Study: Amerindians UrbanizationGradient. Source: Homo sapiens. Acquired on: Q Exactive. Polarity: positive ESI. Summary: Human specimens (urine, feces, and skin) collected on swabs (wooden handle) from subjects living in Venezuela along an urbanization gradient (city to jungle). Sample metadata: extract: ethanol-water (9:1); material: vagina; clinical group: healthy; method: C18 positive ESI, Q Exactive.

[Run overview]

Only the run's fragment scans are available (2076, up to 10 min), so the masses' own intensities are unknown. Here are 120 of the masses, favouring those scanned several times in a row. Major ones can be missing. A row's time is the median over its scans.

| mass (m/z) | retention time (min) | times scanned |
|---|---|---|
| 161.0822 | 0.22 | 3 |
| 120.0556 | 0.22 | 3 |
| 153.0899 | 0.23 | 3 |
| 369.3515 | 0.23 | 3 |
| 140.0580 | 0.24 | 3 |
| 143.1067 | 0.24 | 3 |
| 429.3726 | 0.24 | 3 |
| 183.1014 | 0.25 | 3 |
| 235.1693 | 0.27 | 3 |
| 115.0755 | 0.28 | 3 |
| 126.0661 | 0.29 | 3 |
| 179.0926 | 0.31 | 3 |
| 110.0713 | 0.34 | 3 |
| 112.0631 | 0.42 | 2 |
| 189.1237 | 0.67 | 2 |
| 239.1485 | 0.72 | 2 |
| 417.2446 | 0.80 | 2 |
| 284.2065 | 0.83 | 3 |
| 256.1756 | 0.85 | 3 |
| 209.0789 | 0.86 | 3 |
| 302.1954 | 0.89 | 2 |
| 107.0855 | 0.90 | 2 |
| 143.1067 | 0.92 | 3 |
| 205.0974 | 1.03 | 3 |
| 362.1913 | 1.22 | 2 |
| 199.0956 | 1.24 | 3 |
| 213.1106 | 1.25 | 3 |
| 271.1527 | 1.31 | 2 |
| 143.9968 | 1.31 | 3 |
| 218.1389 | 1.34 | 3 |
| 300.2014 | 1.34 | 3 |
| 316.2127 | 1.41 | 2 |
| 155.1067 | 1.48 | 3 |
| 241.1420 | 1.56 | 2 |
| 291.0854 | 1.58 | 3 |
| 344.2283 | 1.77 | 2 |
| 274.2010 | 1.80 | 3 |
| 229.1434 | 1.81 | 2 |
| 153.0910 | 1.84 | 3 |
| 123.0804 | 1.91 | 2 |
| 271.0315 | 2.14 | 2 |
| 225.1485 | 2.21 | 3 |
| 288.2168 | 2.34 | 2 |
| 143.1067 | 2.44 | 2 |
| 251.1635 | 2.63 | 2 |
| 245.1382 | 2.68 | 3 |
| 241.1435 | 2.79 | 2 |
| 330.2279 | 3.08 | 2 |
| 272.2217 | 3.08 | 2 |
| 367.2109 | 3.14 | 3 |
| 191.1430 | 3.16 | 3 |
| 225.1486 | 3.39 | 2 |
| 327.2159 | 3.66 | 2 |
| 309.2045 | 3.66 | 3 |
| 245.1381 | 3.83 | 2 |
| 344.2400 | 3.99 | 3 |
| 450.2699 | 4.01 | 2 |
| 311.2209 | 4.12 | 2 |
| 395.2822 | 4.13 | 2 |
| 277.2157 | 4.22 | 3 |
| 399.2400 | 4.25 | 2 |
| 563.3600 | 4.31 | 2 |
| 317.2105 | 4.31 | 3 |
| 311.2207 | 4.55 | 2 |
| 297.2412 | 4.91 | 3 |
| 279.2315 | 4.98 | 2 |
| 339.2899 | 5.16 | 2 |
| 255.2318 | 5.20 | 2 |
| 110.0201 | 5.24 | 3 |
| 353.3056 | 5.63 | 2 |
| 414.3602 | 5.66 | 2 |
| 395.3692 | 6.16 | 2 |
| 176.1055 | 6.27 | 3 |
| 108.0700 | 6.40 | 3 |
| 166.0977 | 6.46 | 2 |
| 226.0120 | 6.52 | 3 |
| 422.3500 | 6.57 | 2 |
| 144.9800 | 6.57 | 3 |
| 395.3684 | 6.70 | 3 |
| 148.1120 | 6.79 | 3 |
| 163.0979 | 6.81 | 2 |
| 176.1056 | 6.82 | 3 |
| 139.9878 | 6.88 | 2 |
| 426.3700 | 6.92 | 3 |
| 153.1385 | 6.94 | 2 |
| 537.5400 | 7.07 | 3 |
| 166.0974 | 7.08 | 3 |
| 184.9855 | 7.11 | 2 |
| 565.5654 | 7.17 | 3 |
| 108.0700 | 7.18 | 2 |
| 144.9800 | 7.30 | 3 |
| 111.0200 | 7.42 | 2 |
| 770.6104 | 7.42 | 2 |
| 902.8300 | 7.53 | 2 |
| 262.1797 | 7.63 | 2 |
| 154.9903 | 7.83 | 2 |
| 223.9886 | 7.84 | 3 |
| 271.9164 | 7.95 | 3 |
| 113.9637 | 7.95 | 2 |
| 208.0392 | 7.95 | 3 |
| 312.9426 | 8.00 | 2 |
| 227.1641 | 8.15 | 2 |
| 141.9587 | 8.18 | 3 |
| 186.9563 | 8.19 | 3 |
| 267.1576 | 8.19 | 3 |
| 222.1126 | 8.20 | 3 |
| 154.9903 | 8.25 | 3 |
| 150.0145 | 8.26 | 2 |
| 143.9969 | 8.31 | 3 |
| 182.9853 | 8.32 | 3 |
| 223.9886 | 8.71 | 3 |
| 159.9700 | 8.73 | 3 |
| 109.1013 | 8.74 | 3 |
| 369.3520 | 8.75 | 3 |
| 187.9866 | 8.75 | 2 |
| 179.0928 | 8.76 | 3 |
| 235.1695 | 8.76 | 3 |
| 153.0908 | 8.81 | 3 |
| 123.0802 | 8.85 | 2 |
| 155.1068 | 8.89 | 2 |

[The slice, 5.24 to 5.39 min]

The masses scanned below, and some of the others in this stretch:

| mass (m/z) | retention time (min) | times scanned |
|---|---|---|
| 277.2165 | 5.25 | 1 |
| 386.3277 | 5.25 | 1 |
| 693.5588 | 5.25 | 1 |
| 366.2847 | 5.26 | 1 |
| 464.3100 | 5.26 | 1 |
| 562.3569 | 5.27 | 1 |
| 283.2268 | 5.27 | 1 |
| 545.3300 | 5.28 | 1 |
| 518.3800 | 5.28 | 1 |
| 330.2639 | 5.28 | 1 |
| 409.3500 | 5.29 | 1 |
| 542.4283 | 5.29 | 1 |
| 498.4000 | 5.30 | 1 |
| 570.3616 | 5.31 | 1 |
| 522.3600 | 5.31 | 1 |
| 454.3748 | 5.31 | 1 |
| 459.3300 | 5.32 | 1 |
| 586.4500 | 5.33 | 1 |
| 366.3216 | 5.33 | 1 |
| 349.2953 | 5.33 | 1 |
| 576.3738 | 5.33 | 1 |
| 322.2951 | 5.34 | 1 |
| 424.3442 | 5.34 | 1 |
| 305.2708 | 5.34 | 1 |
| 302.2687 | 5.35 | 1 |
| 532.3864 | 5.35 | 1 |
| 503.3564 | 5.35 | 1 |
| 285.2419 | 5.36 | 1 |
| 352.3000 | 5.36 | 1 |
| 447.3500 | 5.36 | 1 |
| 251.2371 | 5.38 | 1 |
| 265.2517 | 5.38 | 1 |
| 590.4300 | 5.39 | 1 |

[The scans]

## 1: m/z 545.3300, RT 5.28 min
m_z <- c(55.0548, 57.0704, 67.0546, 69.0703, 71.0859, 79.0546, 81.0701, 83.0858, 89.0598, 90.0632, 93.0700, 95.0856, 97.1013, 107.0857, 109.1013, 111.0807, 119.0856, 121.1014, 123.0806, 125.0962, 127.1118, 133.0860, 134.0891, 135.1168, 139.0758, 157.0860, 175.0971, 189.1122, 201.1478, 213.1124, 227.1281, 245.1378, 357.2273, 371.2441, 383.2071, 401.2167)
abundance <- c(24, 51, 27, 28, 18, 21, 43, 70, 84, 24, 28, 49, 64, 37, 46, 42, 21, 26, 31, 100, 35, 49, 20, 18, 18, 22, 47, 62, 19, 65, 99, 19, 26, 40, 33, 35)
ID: Tentative composition C28H49O10+.
Assigned peaks:
- m/z 55.0548 C4H7+
- m/z 57.0704 C4H9+
- m/z 67.0546 C5H7+
- m/z 69.0703 C5H9+
- m/z 71.0859 C5H11+
- m/z 79.0546 C6H7+
- m/z 81.0701 C6H9+
- m/z 83.0858 C6H11+
- m/z 89.0598 C4H9O2+
- m/z 93.0700 C7H9+
- m/z 95.0856 C7H11+
- m/z 97.1013 C7H13+
- m/z 107.0857 C8H11+
- m/z 109.1013 C8H13+
- m/z 111.0807 C7H11O+
- m/z 119.0856 C9H11+
- m/z 127.1118 C8H15O+
- m/z 135.1168 C10H15+
- m/z 139.0758 C8H11O2+
- m/z 157.0860 C8H13O3+
- m/z 175.0971 C8H15O4+
- m/z 189.1122 C9H17O4+
- m/z 201.1478 C11H21O3+
- m/z 213.1124 C11H17O4+
- m/z 227.1281 C12H19O4+
- m/z 245.1378 C12H21O5+
- m/z 357.2273 C19H33O6+ (C9H16O4 lost)
- m/z 371.2441 C20H35O6+ (C8H14O4 lost)
- m/z 383.2071 C20H31O7+ (C8H18O3 lost)
- m/z 401.2167 C20H33O8+ (C8H16O2 lost)

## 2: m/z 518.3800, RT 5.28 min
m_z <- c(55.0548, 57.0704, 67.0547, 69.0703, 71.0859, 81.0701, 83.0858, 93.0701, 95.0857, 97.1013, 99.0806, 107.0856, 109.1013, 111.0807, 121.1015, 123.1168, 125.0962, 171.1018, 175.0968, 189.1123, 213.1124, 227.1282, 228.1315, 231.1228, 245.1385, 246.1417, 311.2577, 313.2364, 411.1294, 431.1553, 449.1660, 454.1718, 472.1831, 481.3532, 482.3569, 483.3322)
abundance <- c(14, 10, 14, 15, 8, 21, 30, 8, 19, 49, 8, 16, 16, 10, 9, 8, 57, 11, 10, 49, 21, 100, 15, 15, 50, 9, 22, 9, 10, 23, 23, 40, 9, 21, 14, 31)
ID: Small ions: 123.1168 C9H15+, 111.0807 C7H11O+, 109.1013 C8H13+, 107.0856 C8H11+, 97.1013 C7H13+, 95.0857 C7H11+, 93.0701 C7H9+, 83.0858 C6H11+, 81.0701 C6H9+, 71.0859 C5H11+, 69.0703 C5H9+, 67.0547 C5H7+, 57.0704 C4H9+, 55.0548 C4H7+.

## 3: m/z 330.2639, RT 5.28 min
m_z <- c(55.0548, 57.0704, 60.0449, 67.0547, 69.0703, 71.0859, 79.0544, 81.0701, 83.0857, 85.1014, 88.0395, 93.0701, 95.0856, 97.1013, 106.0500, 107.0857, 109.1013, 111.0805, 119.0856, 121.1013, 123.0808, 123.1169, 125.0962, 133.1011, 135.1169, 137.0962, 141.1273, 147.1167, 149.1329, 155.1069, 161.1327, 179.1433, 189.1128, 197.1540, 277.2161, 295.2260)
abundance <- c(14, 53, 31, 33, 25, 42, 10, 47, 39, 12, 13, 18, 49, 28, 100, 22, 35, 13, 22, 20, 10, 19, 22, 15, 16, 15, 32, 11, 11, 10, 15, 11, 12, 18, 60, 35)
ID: The ion is C18H36NO4+.
Assigned peaks:
- m/z 55.0548 C4H7+
- m/z 57.0704 C4H9+
- m/z 67.0547 C5H7+
- m/z 69.0703 C5H9+
- m/z 71.0859 C5H11+
- m/z 79.0544 C6H7+
- m/z 81.0701 C6H9+
- m/z 83.0857 C6H11+
- m/z 85.1014 C6H13+
- m/z 93.0701 C7H9+
- m/z 95.0856 C7H11+
- m/z 97.1013 C7H13+
- m/z 107.0857 C8H11+
- m/z 109.1013 C8H13+
- m/z 111.0805 C7H11O+
- m/z 119.0856 C9H11+
- m/z 123.1169 C9H15+
- m/z 135.1169 C10H15+
- m/z 137.0962 C9H13O+
- m/z 141.1273 C9H17O+ (C9H19NO3 lost)
- m/z 147.1167 C11H15+
- m/z 149.1329 C11H17+
- m/z 155.1069 C9H15O2+ (C9H21NO2 lost)
- m/z 161.1327 C12H17+
- m/z 179.1433 C12H19O+
- m/z 189.1128 C9H17O4+ (C9H19N lost)
- m/z 197.1540 C12H21O2+ (C6H15NO2 lost)
- m/z 277.2161 C18H29O2+ (2 H2O + NH3 lost)
- m/z 295.2260 C18H31O3+ (H2O + NH3 lost)

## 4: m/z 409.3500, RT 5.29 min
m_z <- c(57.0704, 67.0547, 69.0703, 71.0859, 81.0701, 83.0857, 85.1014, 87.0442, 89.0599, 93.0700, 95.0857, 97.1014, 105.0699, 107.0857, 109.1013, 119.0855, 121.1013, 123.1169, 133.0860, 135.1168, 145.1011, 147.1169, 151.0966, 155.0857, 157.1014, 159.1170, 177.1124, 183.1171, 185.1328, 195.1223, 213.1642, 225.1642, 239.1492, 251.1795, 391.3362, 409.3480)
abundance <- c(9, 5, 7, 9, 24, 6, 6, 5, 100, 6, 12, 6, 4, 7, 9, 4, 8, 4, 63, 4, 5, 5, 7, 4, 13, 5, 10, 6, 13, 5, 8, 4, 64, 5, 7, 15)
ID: Small ions: 157.1014 C12H13+, 145.1011 C11H13+, 109.1013 C8H13+, 107.0857 C8H11+, 97.1014 C7H13+, 95.0857 C7H11+, 93.0700 C7H9+, 89.0599 C4H9O2+, 85.1014 C6H13+, 83.0857 C6H11+, 81.0701 C6H9+, 71.0859 C5H11+, 69.0703 C5H9+, 67.0547 C5H7+, 57.0704 C4H9+.

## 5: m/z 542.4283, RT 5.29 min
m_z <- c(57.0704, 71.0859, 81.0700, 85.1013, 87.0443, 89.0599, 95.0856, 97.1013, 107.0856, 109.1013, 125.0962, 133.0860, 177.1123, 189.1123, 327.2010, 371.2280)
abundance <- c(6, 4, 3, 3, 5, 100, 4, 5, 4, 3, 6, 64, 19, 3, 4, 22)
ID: [M+NH4]+ of C27H56O9; a weak lead is CCCCCCCCCCCOCCOCCOCCOCCOCCOCCOCCOCCO or something close to it. Class: Organooxygen compounds.
Assigned peaks:
- m/z 57.0704 C4H9+
- m/z 71.0859 C5H11+
- m/z 87.0443 C4H7O2+
- m/z 89.0599 C4H9O2+
- m/z 95.0856 C7H11+
- m/z 97.1013 C7H13+
- m/z 177.1123 C8H17O4+
- m/z 371.2280 C16H35O9+ (C11H25N lost)
Possible structures for C27H56O9 [M+NH4]+ (probability):
- CCCCCCCCCCCOCCOCCOCCOCCOCCOCCOCCOCCO (0.42)
- not listed (0.58)

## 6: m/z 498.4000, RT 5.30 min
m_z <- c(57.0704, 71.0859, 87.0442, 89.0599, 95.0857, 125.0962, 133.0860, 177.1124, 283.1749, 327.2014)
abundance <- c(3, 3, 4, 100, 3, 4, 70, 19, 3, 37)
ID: C25H56NO8+; most likely C25H52O8 as [M+NH4]+. No structure assigned. Class: Organooxygen compounds.
Assigned peaks:
- m/z 87.0442 C4H7O2+
- m/z 89.0599 C4H9O2+
- m/z 177.1124 C8H17O4+
- m/z 327.2014 C14H31O8+ (C11H25N lost)
Possible structures for C25H52O8 [M+NH4]+ (probability):
- CCCCCCCCCCCOCCOCCOCCOCCOCCOCCOCCO (0.10)
- CCCCCCCCCC(C)OCCOCCOCCOCCOCCOCCOCCO (in silico) (0.03)
- not listed (0.87)

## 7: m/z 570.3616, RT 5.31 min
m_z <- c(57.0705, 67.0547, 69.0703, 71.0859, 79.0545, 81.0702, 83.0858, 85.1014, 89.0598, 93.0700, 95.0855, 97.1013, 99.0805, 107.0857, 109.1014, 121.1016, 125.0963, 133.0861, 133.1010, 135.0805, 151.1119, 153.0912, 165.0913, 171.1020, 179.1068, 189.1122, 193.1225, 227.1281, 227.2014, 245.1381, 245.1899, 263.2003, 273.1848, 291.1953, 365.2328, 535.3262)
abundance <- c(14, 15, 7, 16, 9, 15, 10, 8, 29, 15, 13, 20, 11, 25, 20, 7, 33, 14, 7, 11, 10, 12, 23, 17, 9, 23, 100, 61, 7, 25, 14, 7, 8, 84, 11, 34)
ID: The ion is C28H53NNaO9+. This ion alone may not settle the call.
Assigned peaks:
- m/z 57.0705 C4H9+
- m/z 67.0547 C5H7+
- m/z 69.0703 C5H9+
- m/z 71.0859 C5H11+
- m/z 79.0545 C6H7+
- m/z 81.0702 C6H9+
- m/z 83.0858 C6H11+
- m/z 85.1014 C6H13+
- m/z 89.0598 C4H9O2+
- m/z 93.0700 C7H9+
- m/z 95.0855 C7H11+
- m/z 97.1013 C7H13+
- m/z 99.0805 C6H11O+
- m/z 107.0857 C8H11+
- m/z 109.1014 C8H13+
- m/z 135.0805 C9H11O+
- m/z 151.1119 C10H15O+
- m/z 153.0912 C9H13O2+
- m/z 165.0913 C10H13O2+
- m/z 171.1020 C9H15O3+
- m/z 179.1068 C11H15O2+
- m/z 189.1122 C9H17O4+
- m/z 193.1225 C12H17O2+
- m/z 227.1281 C12H19O4+
- m/z 227.2014 C14H27O2+
- m/z 245.1381 C12H21O5+
- m/z 245.1899 C17H25O+
- m/z 263.2003 C17H27O2+
- m/z 273.1848 C18H25O2+
- m/z 291.1953 C18H27O3+

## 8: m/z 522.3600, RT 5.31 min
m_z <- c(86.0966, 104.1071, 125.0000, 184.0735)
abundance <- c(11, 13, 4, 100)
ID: Small ions: 104.1071 C5H14NO+, 86.0966 C5H12N+.

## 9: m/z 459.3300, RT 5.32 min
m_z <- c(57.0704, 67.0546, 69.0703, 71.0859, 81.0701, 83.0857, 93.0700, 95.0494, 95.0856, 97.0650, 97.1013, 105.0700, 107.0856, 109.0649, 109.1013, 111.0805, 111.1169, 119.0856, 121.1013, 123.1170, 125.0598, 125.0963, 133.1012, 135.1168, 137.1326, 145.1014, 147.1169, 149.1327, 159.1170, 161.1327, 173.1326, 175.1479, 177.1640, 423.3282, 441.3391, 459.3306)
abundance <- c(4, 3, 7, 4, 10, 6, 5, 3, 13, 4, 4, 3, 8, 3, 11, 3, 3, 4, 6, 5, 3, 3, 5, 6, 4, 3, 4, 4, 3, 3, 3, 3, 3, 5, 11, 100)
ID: Tentative composition C23H48NaO7+. This ion alone may not settle the call.
Assigned peaks:
- m/z 57.0704 C4H9+
- m/z 67.0546 C5H7+
- m/z 69.0703 C5H9+
- m/z 71.0859 C5H11+
- m/z 81.0701 C6H9+
- m/z 83.0857 C6H11+
- m/z 93.0700 C7H9+
- m/z 95.0494 C6H7O+
- m/z 95.0856 C7H11+
- m/z 97.0650 C6H9O+
- m/z 97.1013 C7H13+
- m/z 105.0700 C8H9+
- m/z 107.0856 C8H11+
- m/z 109.0649 C7H9O+
- m/z 109.1013 C8H13+
- m/z 111.0805 C7H11O+
- m/z 111.1169 C8H15+
- m/z 119.0856 C9H11+
- m/z 123.1170 C9H15+
- m/z 125.0598 C7H9O2+
- m/z 135.1168 C10H15+
- m/z 137.1326 C10H17+
- m/z 145.1014 C11H13+
- m/z 147.1169 C11H15+
- m/z 149.1327 C11H17+
- m/z 159.1170 C12H15+
- m/z 161.1327 C12H17+
- m/z 173.1326 C13H17+
- m/z 175.1479 C13H19+
- m/z 177.1640 C13H21+
- m/z 459.3306 C23H48NaO7+ (precursor)

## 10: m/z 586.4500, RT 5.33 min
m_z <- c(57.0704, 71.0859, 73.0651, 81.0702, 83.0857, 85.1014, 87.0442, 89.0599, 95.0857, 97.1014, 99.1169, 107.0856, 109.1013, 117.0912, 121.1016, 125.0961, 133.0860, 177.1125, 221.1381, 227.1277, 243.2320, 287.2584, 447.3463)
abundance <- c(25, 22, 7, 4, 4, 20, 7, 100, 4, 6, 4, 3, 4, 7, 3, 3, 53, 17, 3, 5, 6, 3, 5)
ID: [M+NH4]+ of C29H60O10; a weak lead is CCCCCCCCCCCOCCOCCOCCOCCOCCOCCOCCOCCOCCO or something close to it. Class: Organooxygen compounds.
Assigned peaks:
- m/z 57.0704 C4H9+
- m/z 71.0859 C5H11+
- m/z 73.0651 C4H9O+
- m/z 81.0702 C6H9+
- m/z 83.0857 C6H11+
- m/z 85.1014 C6H13+
- m/z 87.0442 C4H7O2+
- m/z 89.0599 C4H9O2+
- m/z 97.1014 C7H13+
- m/z 99.1169 C7H15+
- m/z 117.0912 C6H13O2+
- m/z 177.1125 C8H17O4+
- m/z 227.1277 C12H19O4+
- m/z 243.2320 C15H31O2+

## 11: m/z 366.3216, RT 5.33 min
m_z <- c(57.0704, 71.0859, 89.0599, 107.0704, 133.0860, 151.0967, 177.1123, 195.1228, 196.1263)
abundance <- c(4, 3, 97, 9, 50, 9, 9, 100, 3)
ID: C19H44NO5+; most likely C19H40O5 as [M+NH4]+. No structure assigned. Class: Organooxygen compounds.
Assigned peaks:
- m/z 107.0704 C4H11O3+
- m/z 151.0967 C6H15O4+
- m/z 195.1228 C8H19O5+ (C11H25N lost)
Possible structures for C19H40O5 [M+NH4]+ (probability):
- 2-[2-[2-(2-undecoxyethoxy)ethoxy]ethoxy]ethanol, CCCCCCCCCCCOCCOCCOCCOCCO (0.49)
- not listed (0.51)

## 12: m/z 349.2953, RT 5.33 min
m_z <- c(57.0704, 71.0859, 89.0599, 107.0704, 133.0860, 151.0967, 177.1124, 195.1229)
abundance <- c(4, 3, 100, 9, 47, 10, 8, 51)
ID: Elutes with scan 11, and the two masses fit one molecule, C19H40O5, as [M+NH4]+ there and [M+H]+ here. The ion is then C19H41O5+.
Assigned peaks:
- m/z 107.0704 C4H11O3+
- m/z 151.0967 C6H15O4+ (C13H26O lost)
- m/z 195.1229 C8H19O5+ (C11H22 lost)
Possible structures for C19H40O5 [M+H]+ (probability):
- 2-[2-[2-(2-undecoxyethoxy)ethoxy]ethoxy]ethanol, CCCCCCCCCCCOCCOCCOCCOCCO (0.43)
- 2-[2-[2-[2-(3-methyldecoxy)ethoxy]ethoxy]ethoxy]ethanol, CCCCCCCC(C)CCOCCOCCOCCOCCO (0.06)
- 2-[2-[2-[2-(2-methyldecoxy)ethoxy]ethoxy]ethoxy]ethanol, CCCCCCCCC(C)COCCOCCOCCOCCO (0.05)
- 2-[2-[2-[2-(9-methyldecoxy)ethoxy]ethoxy]ethoxy]ethanol, CC(C)CCCCCCCCOCCOCCOCCOCCO (0.04)
- 2-[2-[2-[2-(4-methyldecoxy)ethoxy]ethoxy]ethoxy]ethanol, CCCCCCC(C)CCCOCCOCCOCCOCCO (0.03)
- not listed (0.39)

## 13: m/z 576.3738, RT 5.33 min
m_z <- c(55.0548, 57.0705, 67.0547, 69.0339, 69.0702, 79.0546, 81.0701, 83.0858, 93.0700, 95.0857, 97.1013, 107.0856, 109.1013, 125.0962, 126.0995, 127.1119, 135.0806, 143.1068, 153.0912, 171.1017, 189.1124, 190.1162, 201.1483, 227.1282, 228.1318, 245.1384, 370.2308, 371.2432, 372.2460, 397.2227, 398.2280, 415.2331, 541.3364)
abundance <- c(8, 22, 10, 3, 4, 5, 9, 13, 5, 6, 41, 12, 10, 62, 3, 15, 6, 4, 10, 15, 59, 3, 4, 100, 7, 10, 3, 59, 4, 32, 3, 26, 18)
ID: Tentative composition C29H54NO10+.
Assigned peaks:
- m/z 55.0548 C4H7+
- m/z 57.0705 C4H9+
- m/z 67.0547 C5H7+
- m/z 79.0546 C6H7+
- m/z 81.0701 C6H9+
- m/z 83.0858 C6H11+
- m/z 93.0700 C7H9+
- m/z 95.0857 C7H11+
- m/z 97.1013 C7H13+
- m/z 107.0856 C8H11+
- m/z 109.1013 C8H13+
- m/z 127.1119 C8H15O+
- m/z 135.0806 C9H11O+
- m/z 143.1068 C8H15O2+
- m/z 153.0912 C9H13O2+
- m/z 171.1017 C9H15O3+
- m/z 189.1124 C9H17O4+
- m/z 201.1483 C11H21O3+
- m/z 227.1282 C12H19O4+
- m/z 245.1384 C12H21O5+
- m/z 371.2432 C20H35O6+
- m/z 415.2331 C21H35O8+ (C8H19NO2 lost)
- m/z 541.3364 C29H49O9+ (H2O + NH3 lost)

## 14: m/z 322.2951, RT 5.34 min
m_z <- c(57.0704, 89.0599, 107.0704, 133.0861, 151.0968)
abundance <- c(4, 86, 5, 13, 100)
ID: Likely 2-[2-(2-undecoxyethoxy)ethoxy]ethanol, CCCCCCCCCCCOCCOCCOCCO or a close isomer (C17H36O4, [M+NH4]+). Class: Organooxygen compounds.
Assigned peaks:
- m/z 107.0704 C4H11O3+
- m/z 151.0968 C6H15O4+ (C11H25N lost)

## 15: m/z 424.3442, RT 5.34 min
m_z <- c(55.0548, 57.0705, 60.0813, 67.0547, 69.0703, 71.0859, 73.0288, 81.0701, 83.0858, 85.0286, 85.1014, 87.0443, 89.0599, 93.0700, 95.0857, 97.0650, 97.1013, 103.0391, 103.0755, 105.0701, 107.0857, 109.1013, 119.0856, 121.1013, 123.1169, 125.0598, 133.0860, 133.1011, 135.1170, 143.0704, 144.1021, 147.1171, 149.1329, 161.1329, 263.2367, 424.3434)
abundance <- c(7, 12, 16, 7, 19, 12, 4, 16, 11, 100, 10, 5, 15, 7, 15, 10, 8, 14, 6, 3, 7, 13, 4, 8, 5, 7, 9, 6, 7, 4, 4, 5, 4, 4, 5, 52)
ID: Tentative composition C25H46NO4+. This scan alone may not settle the call.
Assigned peaks:
- m/z 55.0548 C4H7+
- m/z 57.0705 C4H9+
- m/z 60.0813 C3H10N+
- m/z 67.0547 C5H7+
- m/z 69.0703 C5H9+
- m/z 71.0859 C5H11+
- m/z 81.0701 C6H9+
- m/z 83.0858 C6H11+
- m/z 85.0286 C4H5O2+
- m/z 85.1014 C6H13+
- m/z 87.0443 C4H7O2+
- m/z 93.0700 C7H9+
- m/z 95.0857 C7H11+
- m/z 97.0650 C6H9O+
- m/z 97.1013 C7H13+
- m/z 103.0391 C4H7O3+
- m/z 103.0755 C5H11O2+
- m/z 107.0857 C8H11+
- m/z 109.1013 C8H13+
- m/z 119.0856 C9H11+
- m/z 123.1169 C9H15+
- m/z 125.0598 C7H9O2+
- m/z 135.1170 C10H15+
- m/z 144.1021 C7H14NO2+
- m/z 147.1171 C11H15+
- m/z 149.1329 C11H17+
- m/z 161.1329 C12H17+
- m/z 263.2367 C18H31O+ (C7H15NO3 lost)
- m/z 424.3434 C25H46NO4+ (precursor)

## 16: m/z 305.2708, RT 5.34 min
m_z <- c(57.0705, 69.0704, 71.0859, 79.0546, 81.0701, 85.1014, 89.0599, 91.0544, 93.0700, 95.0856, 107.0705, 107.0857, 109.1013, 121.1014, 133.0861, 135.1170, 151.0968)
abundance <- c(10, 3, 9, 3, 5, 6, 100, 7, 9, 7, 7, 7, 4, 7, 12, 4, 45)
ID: [M+H]+ of C17H36O4; a weak lead is 2-[2-(2-undecoxyethoxy)ethoxy]ethanol, CCCCCCCCCCCOCCOCCOCCO or something close to it. Class: Organooxygen compounds.
Assigned peaks:
- m/z 57.0705 C4H9+
- m/z 71.0859 C5H11+
- m/z 81.0701 C6H9+
- m/z 85.1014 C6H13+
- m/z 91.0544 C7H7+
- m/z 93.0700 C7H9+
- m/z 95.0856 C7H11+
- m/z 107.0705 C4H11O3+ (C13H26O lost)
- m/z 107.0857 C8H11+
- m/z 135.1170 C10H15+
- m/z 151.0968 C6H15O4+ (C11H22 lost)

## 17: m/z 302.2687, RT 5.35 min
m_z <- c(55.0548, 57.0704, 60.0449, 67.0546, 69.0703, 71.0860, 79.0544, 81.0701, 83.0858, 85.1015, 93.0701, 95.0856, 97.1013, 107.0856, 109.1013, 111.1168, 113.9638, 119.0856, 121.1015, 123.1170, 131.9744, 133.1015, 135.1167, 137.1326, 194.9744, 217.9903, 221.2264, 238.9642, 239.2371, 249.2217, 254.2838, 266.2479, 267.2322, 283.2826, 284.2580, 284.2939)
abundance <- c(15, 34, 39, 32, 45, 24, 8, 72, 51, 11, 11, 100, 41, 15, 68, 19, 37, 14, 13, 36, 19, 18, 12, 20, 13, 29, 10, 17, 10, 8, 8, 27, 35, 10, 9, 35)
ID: Tentative composition C17H36NO3+.
Assigned peaks:
- m/z 55.0548 C4H7+
- m/z 57.0704 C4H9+
- m/z 60.0449 C2H6NO+
- m/z 67.0546 C5H7+
- m/z 69.0703 C5H9+
- m/z 71.0860 C5H11+
- m/z 79.0544 C6H7+
- m/z 81.0701 C6H9+
- m/z 83.0858 C6H11+
- m/z 85.1015 C6H13+
- m/z 93.0701 C7H9+
- m/z 95.0856 C7H11+
- m/z 97.1013 C7H13+
- m/z 107.0856 C8H11+
- m/z 109.1013 C8H13+
- m/z 111.1168 C8H15+ (C9H21NO3 lost)
- m/z 119.0856 C9H11+
- m/z 123.1170 C9H15+
- m/z 135.1167 C10H15+
- m/z 137.1326 C10H17+
- m/z 221.2264 C16H29+
- m/z 239.2371 C16H31O+ (CH5NO2 lost)
- m/z 249.2217 C17H29O+ (2 H2O + NH3 lost)
- m/z 266.2479 C17H32NO+ (2 H2O lost)
- m/z 267.2322 C17H31O2+ (H2O + NH3 lost)
- m/z 284.2580 C17H34NO2+ (H2O lost)

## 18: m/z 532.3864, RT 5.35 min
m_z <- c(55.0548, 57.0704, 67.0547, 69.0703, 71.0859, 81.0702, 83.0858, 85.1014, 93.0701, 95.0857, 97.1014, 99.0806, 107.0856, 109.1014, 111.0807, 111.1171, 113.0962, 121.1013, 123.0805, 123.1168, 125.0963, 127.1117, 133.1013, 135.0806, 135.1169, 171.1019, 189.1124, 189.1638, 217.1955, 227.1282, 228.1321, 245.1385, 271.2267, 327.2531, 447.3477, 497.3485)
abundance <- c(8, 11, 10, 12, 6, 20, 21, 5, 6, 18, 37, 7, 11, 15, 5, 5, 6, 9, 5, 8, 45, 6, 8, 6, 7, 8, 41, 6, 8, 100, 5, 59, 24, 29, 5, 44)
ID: Tentative composition C28H54NO8+.
Assigned peaks:
- m/z 55.0548 C4H7+
- m/z 57.0704 C4H9+
- m/z 67.0547 C5H7+
- m/z 69.0703 C5H9+
- m/z 71.0859 C5H11+
- m/z 81.0702 C6H9+
- m/z 83.0858 C6H11+
- m/z 85.1014 C6H13+
- m/z 93.0701 C7H9+
- m/z 95.0857 C7H11+
- m/z 97.1014 C7H13+
- m/z 99.0806 C6H11O+
- m/z 107.0856 C8H11+
- m/z 109.1014 C8H13+
- m/z 111.0807 C7H11O+
- m/z 111.1171 C8H15+
- m/z 113.0962 C7H13O+
- m/z 123.1168 C9H15+
- m/z 127.1117 C8H15O+
- m/z 135.0806 C9H11O+
- m/z 135.1169 C10H15+
- m/z 171.1019 C9H15O3+
- m/z 189.1124 C9H17O4+
- m/z 189.1638 C14H21+
- m/z 217.1955 C16H25+
- m/z 227.1282 C12H19O4+
- m/z 245.1385 C12H21O5+
- m/z 271.2267 C16H31O3+
- m/z 327.2531 C19H35O4+
- m/z 497.3485 C28H49O7+ (H2O + NH3 lost)

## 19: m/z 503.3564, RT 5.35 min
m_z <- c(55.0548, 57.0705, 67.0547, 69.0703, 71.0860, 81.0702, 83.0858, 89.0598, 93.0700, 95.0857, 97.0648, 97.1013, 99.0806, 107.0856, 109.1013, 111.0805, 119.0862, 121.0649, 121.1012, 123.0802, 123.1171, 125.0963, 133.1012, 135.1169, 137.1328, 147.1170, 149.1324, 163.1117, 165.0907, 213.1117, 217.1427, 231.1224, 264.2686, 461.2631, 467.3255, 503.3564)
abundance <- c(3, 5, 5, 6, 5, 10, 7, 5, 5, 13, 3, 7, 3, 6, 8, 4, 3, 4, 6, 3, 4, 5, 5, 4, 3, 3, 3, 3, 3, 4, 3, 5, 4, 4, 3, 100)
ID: Elutes with scan 6, and the two masses fit one molecule, C25H52O8, as [M+NH4]+ there and [M+Na]+ here. The ion is then C25H52NaO8+.
Assigned peaks:
- m/z 55.0548 C4H7+
- m/z 57.0705 C4H9+
- m/z 67.0547 C5H7+
- m/z 69.0703 C5H9+
- m/z 71.0860 C5H11+
- m/z 81.0702 C6H9+
- m/z 83.0858 C6H11+
- m/z 89.0598 C4H9O2+
- m/z 93.0700 C7H9+
- m/z 95.0857 C7H11+
- m/z 97.0648 C6H9O+
- m/z 97.1013 C7H13+
- m/z 99.0806 C6H11O+
- m/z 107.0856 C8H11+
- m/z 109.1013 C8H13+
- m/z 111.0805 C7H11O+
- m/z 119.0862 C9H11+
- m/z 121.0649 C8H9O+
- m/z 123.1171 C9H15+
- m/z 135.1169 C10H15+
- m/z 137.1328 C10H17+
- m/z 147.1170 C11H15+
- m/z 149.1324 C11H17+
- m/z 163.1117 C11H15O+
- m/z 165.0907 C10H13O2+
- m/z 213.1117 C11H17O4+
- m/z 217.1427 C11H21O4+
- m/z 231.1224 C11H19O5+
- m/z 503.3564 C25H52NaO8+ (precursor)

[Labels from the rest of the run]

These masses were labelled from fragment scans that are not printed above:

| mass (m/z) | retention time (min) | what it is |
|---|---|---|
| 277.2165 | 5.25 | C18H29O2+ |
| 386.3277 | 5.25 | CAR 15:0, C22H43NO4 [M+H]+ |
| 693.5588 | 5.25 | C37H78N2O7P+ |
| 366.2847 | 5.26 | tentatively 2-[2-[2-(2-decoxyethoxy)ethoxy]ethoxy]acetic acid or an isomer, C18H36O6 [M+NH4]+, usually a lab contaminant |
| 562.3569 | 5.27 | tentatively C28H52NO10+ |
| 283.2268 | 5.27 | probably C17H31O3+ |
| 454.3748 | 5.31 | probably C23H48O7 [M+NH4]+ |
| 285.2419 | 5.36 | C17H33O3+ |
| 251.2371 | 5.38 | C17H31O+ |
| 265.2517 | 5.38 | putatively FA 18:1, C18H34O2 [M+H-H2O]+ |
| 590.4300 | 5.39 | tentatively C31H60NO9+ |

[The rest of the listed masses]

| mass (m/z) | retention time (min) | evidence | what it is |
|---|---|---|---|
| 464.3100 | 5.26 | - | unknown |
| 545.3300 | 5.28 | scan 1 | tentatively C28H49O10+ |
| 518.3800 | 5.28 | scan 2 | unknown |
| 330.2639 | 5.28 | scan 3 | C18H36NO4+ |
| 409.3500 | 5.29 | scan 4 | unknown |
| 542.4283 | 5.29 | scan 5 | tentatively CCCCCCCCCCCOCCOCCOCCOCCOCCOCCOCCOCCO or an isomer, C27H56O9 [M+NH4]+, usually a lab contaminant |
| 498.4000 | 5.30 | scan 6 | probably C25H52O8 [M+NH4]+ |
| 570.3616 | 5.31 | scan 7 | probably C28H53NNaO9+ |
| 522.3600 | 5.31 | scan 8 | unknown |
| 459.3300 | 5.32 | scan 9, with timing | probably [M+Na]+ of the molecule that gives 454.3748 (C23H48O7) |
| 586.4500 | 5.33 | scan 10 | tentatively CCCCCCCCCCCOCCOCCOCCOCCOCCOCCOCCOCCOCCO or an isomer, C29H60O10 [M+NH4]+, usually a lab contaminant |
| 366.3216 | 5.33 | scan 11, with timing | probably [M+NH4]+ of the molecule that gives 349.2953 (C19H40O5) |
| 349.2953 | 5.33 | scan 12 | probably C19H40O5 [M+H]+ |
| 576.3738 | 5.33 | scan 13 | tentatively C29H54NO10+ |
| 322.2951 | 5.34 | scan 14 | likely 2-[2-(2-undecoxyethoxy)ethoxy]ethanol or an isomer, C17H36O4 [M+NH4]+, usually a lab contaminant |
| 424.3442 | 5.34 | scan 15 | tentatively C25H46NO4+ |
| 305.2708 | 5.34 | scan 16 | tentatively 2-[2-(2-undecoxyethoxy)ethoxy]ethanol or an isomer, C17H36O4 [M+H]+, usually a lab contaminant |
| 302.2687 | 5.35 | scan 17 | tentatively C17H36NO3+ |
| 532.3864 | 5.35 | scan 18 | tentatively C28H54NO8+ |
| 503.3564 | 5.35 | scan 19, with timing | probably [M+Na]+ of the molecule that gives 498.4000 (C25H52O8) |
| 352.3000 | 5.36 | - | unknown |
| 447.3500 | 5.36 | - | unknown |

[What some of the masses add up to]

- At 5.30 min, 2 masses probably come from one molecule, C25H52O8: 498.4000 [M+NH4]+ and 503.3564 [M+Na]+.
- At 5.31 min, 2 masses probably come from one molecule, C23H48O7: 454.3748 [M+NH4]+ and 459.3300 [M+Na]+.
- At 5.33 min, 2 masses probably come from one molecule, C19H40O5: 349.2953 [M+H]+ and 366.3216 [M+NH4]+.